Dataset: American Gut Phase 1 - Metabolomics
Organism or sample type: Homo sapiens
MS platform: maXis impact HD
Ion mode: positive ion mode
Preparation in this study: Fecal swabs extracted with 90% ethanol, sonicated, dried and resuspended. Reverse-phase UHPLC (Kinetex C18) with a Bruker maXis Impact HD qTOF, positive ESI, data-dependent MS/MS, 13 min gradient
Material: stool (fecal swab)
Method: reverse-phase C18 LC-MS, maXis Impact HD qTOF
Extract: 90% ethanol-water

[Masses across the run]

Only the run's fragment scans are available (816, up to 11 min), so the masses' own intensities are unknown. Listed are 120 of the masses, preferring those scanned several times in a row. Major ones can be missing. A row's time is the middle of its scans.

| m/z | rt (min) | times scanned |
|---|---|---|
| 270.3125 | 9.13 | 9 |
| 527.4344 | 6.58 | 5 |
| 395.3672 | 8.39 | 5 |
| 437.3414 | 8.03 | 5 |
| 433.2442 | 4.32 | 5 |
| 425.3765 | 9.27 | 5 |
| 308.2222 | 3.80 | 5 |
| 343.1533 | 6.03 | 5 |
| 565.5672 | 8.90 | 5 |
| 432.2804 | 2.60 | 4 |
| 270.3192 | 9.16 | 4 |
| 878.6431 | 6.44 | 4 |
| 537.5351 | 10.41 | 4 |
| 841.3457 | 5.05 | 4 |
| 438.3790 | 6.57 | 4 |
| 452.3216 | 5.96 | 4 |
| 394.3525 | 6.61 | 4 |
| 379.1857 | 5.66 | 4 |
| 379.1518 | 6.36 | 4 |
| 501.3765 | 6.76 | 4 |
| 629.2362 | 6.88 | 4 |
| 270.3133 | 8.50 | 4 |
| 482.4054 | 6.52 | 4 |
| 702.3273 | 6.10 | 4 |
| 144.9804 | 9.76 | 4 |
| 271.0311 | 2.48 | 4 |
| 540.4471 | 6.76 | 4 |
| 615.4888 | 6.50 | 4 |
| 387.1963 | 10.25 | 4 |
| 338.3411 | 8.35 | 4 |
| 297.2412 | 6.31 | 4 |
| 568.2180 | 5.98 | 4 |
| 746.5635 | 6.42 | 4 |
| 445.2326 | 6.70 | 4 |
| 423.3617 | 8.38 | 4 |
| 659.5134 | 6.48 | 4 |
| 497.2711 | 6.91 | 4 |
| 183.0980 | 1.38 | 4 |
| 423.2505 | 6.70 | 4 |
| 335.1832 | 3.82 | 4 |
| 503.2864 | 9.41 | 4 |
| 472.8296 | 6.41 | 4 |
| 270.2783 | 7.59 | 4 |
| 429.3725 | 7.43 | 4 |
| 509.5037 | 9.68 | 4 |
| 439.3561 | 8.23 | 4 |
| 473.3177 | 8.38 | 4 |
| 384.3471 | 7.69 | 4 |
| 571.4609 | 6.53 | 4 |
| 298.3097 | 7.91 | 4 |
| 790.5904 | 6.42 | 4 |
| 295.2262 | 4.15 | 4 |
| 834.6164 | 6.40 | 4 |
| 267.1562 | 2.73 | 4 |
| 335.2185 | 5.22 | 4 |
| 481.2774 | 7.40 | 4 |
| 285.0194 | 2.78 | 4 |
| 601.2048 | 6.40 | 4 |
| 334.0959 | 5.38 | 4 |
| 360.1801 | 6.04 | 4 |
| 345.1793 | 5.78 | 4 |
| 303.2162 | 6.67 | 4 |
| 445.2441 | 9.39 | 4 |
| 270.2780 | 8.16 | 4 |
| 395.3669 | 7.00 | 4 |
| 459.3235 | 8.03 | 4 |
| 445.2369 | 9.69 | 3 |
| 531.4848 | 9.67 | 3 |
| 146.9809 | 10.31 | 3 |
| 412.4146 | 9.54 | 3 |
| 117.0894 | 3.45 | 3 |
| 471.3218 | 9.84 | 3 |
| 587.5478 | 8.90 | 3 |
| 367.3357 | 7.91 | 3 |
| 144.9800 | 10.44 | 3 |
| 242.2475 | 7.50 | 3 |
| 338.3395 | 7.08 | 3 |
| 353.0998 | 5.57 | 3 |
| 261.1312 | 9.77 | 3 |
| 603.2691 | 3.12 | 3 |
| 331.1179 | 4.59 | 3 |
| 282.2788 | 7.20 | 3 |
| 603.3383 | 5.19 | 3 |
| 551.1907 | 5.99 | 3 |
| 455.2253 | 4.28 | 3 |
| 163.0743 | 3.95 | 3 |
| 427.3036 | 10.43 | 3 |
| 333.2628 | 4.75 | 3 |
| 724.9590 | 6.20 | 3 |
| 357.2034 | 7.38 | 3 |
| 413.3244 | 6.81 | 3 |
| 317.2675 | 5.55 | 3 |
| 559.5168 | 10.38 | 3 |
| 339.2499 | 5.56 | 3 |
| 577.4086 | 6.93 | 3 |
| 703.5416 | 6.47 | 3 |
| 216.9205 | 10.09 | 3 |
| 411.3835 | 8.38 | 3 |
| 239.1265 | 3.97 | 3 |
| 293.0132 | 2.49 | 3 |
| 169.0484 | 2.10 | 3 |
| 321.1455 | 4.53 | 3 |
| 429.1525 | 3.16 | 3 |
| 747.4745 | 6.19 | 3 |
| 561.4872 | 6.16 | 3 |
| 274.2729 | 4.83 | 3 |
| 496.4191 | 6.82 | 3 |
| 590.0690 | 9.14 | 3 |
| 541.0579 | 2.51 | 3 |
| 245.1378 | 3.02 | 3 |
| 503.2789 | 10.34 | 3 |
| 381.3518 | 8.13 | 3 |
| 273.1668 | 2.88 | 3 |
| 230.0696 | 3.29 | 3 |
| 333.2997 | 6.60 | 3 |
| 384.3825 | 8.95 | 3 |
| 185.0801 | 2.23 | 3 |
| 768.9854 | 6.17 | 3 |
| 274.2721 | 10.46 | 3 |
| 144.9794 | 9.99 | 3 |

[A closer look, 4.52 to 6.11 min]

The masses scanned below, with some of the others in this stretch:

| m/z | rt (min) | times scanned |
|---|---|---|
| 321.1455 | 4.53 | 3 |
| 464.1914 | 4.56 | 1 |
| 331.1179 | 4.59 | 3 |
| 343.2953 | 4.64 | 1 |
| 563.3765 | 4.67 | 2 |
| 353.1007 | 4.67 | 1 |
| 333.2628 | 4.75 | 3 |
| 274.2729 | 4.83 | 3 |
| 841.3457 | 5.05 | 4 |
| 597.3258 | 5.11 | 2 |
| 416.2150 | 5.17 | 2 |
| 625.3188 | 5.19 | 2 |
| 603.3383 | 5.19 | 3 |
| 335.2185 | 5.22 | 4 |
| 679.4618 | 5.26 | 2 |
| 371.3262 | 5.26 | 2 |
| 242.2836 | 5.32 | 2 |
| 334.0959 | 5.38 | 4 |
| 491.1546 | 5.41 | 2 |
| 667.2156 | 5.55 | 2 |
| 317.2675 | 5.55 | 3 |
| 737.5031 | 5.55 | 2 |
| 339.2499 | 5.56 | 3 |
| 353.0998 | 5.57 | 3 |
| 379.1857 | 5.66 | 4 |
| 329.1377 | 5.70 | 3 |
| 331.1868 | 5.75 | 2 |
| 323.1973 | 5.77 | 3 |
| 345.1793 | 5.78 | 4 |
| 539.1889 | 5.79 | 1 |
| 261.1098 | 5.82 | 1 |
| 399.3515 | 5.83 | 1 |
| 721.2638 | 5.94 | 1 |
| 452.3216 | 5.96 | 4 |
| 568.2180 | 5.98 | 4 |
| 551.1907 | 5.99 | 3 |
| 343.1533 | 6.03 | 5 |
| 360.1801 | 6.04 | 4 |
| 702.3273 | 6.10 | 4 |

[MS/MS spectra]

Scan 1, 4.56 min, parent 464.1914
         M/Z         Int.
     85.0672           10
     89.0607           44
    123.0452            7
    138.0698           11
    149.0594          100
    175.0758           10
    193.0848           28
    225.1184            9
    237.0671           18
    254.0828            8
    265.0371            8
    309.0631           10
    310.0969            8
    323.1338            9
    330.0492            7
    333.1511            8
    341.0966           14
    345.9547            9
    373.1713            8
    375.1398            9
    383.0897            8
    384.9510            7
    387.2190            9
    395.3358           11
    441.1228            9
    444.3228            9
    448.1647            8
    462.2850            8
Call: Tentative composition C23H30NO9+.
Fragment ions:
- 149.0594 C9H9O2+
- 175.0758 C11H11O2+
- 193.0848 C11H13O3+
- 323.1338 C13H23O9+

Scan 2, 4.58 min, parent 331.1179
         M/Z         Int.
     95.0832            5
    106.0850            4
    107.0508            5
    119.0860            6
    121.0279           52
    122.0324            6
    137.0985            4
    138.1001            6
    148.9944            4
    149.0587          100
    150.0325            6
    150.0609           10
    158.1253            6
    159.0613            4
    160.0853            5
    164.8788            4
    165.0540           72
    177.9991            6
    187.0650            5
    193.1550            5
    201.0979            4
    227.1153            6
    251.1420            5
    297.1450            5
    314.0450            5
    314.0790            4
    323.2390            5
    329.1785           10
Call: C18H19O6+; most likely C18H18O6 as [M+H]+. No structure assigned. Likely class: Benzene and substituted derivatives. A better scan would help confirm this.
Fragment ions:
- 119.0860 C9H11+
- 121.0279 C7H5O2+
- 149.0587 C9H9O2+
- 165.0540 C9H9O3+
Possible structures for C18H18O6 [M+H]+ (probability):
- 0.15 O=C(OCCOCCOC(=O)c1ccc(O)cc1)c1ccccc1 (in silico)
- 0.06 O=C(OCCOCCOC(=O)c1ccccc1O)c1ccccc1 (in silico)
- 0.79 none of these

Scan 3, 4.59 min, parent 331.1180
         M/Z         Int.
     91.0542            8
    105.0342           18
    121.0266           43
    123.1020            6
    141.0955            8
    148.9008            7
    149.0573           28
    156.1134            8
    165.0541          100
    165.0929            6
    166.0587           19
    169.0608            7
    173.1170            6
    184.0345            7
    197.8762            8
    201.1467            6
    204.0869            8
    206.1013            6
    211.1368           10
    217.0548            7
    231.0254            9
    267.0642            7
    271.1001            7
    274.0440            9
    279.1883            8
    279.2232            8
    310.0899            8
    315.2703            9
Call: Tentative composition C18H19O6+.
Fragment ions:
- 91.0542 C7H7+
- 105.0342 C7H5O+
- 165.0541 C9H9O3+
- 267.0642 C16H11O4+

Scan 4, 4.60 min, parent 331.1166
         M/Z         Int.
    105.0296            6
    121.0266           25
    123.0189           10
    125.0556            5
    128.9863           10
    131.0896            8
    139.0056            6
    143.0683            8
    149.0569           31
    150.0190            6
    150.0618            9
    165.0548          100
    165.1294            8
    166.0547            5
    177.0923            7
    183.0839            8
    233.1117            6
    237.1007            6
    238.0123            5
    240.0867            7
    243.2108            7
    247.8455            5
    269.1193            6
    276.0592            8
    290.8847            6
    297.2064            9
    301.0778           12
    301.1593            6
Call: C18H19O6+; most likely C18H18O6 as [M+H]+. No structure assigned. A better scan would help confirm this.
Fragment ions:
- 165.0548 C9H9O3+
Possible structures for C18H18O6 [M+H]+ (probability):
- 0.14 O=C(OCCOCCOC(=O)c1ccc(O)cc1)c1ccccc1 (in silico)
- 0.05 O=C(OCCOCCOC(=O)c1ccccc1O)c1ccccc1 (in silico)
- 0.81 none of these

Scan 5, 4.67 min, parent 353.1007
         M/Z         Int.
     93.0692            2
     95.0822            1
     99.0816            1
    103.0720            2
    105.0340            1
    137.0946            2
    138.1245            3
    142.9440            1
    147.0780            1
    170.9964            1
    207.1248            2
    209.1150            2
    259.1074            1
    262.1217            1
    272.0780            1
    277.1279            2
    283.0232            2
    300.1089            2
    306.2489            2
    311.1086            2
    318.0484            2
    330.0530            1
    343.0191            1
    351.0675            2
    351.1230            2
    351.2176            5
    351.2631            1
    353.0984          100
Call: Tentative composition C18H18NaO6+. A better scan would help confirm this.

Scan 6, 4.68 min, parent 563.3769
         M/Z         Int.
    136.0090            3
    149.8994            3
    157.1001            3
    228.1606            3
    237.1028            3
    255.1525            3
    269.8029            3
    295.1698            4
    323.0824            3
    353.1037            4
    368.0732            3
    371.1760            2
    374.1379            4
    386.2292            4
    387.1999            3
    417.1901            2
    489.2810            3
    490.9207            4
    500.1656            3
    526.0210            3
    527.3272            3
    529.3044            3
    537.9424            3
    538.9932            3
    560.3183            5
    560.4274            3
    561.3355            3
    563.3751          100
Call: Composition C27H56NaO10+; not identified further. Another ion of the same compound would help confirm this.

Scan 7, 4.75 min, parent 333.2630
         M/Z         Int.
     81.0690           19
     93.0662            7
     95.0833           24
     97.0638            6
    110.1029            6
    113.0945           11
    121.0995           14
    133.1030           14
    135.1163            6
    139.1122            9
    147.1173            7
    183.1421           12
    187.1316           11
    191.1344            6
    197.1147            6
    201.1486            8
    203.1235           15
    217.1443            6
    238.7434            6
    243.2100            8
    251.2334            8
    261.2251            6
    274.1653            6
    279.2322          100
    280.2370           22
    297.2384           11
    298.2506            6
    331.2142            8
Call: C18H37O5+; most likely C18H36O5 as [M+H]+. No structure assigned. A better scan would help confirm this.
Fragment ions:
- 81.0690 C6H9+
- 97.0638 C6H9O+
- 135.1163 C10H15+
- 139.1122 C9H15O+
- 147.1173 C11H15+
- 187.1316 C10H19O3+
- 201.1486 C11H21O3+
- 217.1443 C11H21O4+
- 243.2100 C18H27+
- 279.2322 C18H31O2+
Possible structures for C18H36O5 [M+H]+ (probability):
- 0.08 Isophloionolic acid, O=C(O)CCCCCCCC(O)C(O)CCCCCCCCO
- 0.04 9,10,12-trihydroxyoctadecanoic acid, CCCCCCC(O)CC(O)C(O)CCCCCCCC(=O)O
- 0.03 9,10,13-trihydroxystearic acid, CCCCCC(O)CCC(O)C(O)CCCCCCCC(=O)O
- 0.85 none of these

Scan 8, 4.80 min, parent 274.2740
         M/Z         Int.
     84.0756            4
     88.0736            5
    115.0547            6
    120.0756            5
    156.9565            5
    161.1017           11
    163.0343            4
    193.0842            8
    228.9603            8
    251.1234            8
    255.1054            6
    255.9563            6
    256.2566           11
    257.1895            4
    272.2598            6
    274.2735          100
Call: Tentative composition C16H36NO2+.

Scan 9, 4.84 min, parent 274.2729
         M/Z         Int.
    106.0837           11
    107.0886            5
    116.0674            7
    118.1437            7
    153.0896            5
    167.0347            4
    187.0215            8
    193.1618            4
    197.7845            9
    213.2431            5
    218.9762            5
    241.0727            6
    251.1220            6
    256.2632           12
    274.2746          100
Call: Tentative composition C16H36NO2+.

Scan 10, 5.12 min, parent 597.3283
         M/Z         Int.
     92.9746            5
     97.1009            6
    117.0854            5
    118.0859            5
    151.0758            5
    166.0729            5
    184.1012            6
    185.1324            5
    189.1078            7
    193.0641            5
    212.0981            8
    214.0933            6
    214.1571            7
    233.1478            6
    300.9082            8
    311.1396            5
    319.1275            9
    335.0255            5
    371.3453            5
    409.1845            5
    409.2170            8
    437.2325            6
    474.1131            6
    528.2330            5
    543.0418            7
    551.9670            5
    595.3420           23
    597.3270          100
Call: Low-mass fragments fit 151.0758 C9H11O2+, 118.0859 C5H12NO2+, 97.1009 C7H13+.

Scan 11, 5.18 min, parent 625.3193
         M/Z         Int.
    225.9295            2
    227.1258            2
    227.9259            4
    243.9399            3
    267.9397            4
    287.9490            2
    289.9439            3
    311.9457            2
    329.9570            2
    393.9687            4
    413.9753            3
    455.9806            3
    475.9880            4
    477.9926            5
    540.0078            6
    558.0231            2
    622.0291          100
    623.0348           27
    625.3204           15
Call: Composition C30H50NaO12+; not identified further. Another ion of the same compound would help confirm this. Some main peaks are unassigned, so the spectrum may be mixed.

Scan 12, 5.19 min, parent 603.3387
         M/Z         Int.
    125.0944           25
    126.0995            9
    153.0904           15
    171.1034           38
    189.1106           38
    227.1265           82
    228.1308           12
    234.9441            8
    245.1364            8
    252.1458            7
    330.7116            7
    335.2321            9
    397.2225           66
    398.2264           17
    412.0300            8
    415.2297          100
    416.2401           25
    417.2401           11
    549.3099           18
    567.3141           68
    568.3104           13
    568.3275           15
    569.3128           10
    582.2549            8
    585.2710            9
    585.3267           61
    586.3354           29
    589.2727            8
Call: Tentative composition C30H51O12+.
Fragment ions:
- 153.0904 C9H13O2+
- 189.1106 C9H17O4+
- 227.1265 C12H19O4+
- 245.1364 C12H21O5+
- 397.2225 C21H33O7+
- 415.2297 C21H35O8+
- 416.2401 C21H36O8+•
- 567.3141 C30H47O10+
- 585.3267 C30H49O11+
- 586.3354 C30H50O11+•

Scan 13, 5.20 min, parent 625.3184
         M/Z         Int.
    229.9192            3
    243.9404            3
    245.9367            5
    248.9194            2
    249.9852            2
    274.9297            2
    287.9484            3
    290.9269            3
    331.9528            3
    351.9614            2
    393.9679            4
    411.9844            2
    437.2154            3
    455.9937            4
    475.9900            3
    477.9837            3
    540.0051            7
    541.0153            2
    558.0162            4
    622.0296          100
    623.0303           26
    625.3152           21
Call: Composition C30H50NaO12+; not identified further. Another ion of the same compound would help confirm this. Some main peaks are unassigned, so the spectrum may be mixed.

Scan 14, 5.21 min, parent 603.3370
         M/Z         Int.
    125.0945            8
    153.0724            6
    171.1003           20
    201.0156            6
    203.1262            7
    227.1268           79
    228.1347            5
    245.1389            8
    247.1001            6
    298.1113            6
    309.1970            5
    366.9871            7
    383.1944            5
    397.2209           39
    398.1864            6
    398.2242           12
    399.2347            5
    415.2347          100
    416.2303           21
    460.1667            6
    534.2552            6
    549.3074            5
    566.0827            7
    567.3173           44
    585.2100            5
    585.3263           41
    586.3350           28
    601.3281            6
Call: Composition C30H51O12+; not identified further.
Fragment ions:
- 171.1003 C9H15O3+
- 203.1262 C10H19O4+
- 227.1268 C12H19O4+
- 245.1389 C12H21O5+
- 397.2209 C21H33O7+
- 399.2347 C21H35O7+
- 549.3074 C30H45O9+
- 567.3173 C30H47O10+
- 585.3263 C30H49O11+
- 586.3350 C30H50O11+•

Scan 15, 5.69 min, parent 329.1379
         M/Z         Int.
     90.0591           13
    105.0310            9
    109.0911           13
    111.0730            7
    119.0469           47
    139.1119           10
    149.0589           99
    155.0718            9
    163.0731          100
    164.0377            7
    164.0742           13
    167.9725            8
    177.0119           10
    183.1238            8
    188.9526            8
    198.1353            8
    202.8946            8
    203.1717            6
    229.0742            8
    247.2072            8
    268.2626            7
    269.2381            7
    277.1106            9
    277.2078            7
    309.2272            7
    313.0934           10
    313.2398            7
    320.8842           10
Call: Tentative composition C19H21O5+. A better scan would help confirm this. Some main peaks are unassigned, so the spectrum may be mixed.

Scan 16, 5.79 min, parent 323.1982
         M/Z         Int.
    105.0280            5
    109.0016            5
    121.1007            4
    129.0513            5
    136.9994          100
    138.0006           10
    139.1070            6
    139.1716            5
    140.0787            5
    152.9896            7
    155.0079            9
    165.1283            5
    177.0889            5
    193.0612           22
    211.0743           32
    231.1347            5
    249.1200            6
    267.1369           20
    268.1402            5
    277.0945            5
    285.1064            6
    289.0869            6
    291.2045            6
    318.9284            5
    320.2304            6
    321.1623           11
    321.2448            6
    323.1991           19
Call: Tentative composition C20H28NaO2+. Another ion of the same compound would help confirm this.
Fragment ions:
- 121.1007 C9H13+
- 177.0889 C9H14NaO2+
- 193.0612 C12H10NaO+
- 231.1347 C13H20NaO2+
- 323.1991 C20H28NaO2+ precursor

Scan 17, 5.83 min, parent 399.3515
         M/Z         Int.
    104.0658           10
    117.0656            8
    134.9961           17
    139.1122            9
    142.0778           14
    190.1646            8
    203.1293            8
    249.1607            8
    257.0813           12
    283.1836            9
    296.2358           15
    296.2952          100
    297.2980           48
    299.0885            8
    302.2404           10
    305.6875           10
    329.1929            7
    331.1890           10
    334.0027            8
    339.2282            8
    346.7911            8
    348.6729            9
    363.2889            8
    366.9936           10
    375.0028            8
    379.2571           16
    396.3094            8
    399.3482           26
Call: Low-mass fragments fit 139.1122 C9H15O+, 117.0656 C4H9N2O2+.

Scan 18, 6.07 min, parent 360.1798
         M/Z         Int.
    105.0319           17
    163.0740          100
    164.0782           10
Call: Composition C20H26NO5+; not identified further. Another ion of the same compound would help confirm this.
Fragment ions:
- 163.0740 C10H11O2+

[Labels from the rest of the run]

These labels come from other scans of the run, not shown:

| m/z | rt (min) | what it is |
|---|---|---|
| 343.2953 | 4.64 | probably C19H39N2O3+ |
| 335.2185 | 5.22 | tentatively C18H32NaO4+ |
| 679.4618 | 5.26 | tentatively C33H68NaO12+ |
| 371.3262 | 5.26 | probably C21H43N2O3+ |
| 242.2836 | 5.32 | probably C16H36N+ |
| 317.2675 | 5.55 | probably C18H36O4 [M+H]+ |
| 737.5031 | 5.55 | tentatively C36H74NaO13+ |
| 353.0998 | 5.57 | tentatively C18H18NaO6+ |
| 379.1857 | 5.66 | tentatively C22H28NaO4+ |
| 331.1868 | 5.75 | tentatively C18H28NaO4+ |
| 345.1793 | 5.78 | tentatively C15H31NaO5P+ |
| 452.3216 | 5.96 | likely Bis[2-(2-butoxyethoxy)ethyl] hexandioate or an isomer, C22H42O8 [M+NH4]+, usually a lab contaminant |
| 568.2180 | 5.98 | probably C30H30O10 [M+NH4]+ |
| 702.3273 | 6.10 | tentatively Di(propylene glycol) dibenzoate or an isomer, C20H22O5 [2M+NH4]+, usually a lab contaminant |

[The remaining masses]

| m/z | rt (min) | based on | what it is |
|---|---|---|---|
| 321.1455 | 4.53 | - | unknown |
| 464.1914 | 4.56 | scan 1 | tentatively C23H30NO9+ |
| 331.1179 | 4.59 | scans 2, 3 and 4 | probably C18H18O6 [M+H]+ |
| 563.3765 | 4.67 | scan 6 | probably C27H56NaO10+ |
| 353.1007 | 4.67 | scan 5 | tentatively C18H18NaO6+ |
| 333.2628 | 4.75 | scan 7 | probably C18H36O5 [M+H]+ |
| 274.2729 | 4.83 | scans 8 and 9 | tentatively C16H36NO2+ |
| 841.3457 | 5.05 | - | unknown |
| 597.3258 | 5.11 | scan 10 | unknown |
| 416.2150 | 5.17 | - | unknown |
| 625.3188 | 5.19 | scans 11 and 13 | probably C30H50NaO12+ (the spectrum may be mixed) |
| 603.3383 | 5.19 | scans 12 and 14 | tentatively C30H51O12+ |
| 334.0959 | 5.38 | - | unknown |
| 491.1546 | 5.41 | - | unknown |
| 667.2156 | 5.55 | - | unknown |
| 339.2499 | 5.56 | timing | probably [M+Na]+ of the molecule that gives 317.2675 (C18H36O4) |
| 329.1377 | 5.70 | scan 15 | tentatively C19H21O5+ (the spectrum may be mixed) |
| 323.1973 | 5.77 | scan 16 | tentatively C20H28NaO2+ |
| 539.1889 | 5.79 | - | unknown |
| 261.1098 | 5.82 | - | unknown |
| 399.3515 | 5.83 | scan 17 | unknown |
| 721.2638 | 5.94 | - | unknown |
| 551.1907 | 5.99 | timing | probably [M+H]+ of the molecule that gives 568.2180 (C30H30O10) |
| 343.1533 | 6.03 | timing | probably [M+H]+ of the molecule that gives 702.3273 (tentatively Di(propylene glycol) dibenzoate or an isomer), usually a lab contaminant |
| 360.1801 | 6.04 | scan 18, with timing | probably [M+NH4]+ of the molecule that gives 702.3273 (tentatively Di(propylene glycol) dibenzoate or an isomer), usually a lab contaminant |

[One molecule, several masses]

- At 5.55 min, 2 masses probably come from one molecule, C18H36O4: 317.2675 [M+H]+ and 339.2499 [M+Na]+.
- At 5.98 min, 2 masses probably come from one molecule, C30H30O10: 568.2180 [M+NH4]+ and 551.1907 [M+H]+.
- At 6.10 min, 3 masses probably come from one molecule, tentatively Di(propylene glycol) dibenzoate or an isomer (C20H22O5), usually a lab contaminant: 702.3273 [2M+NH4]+, 343.1533 [M+H]+ and 360.1801 [M+NH4]+.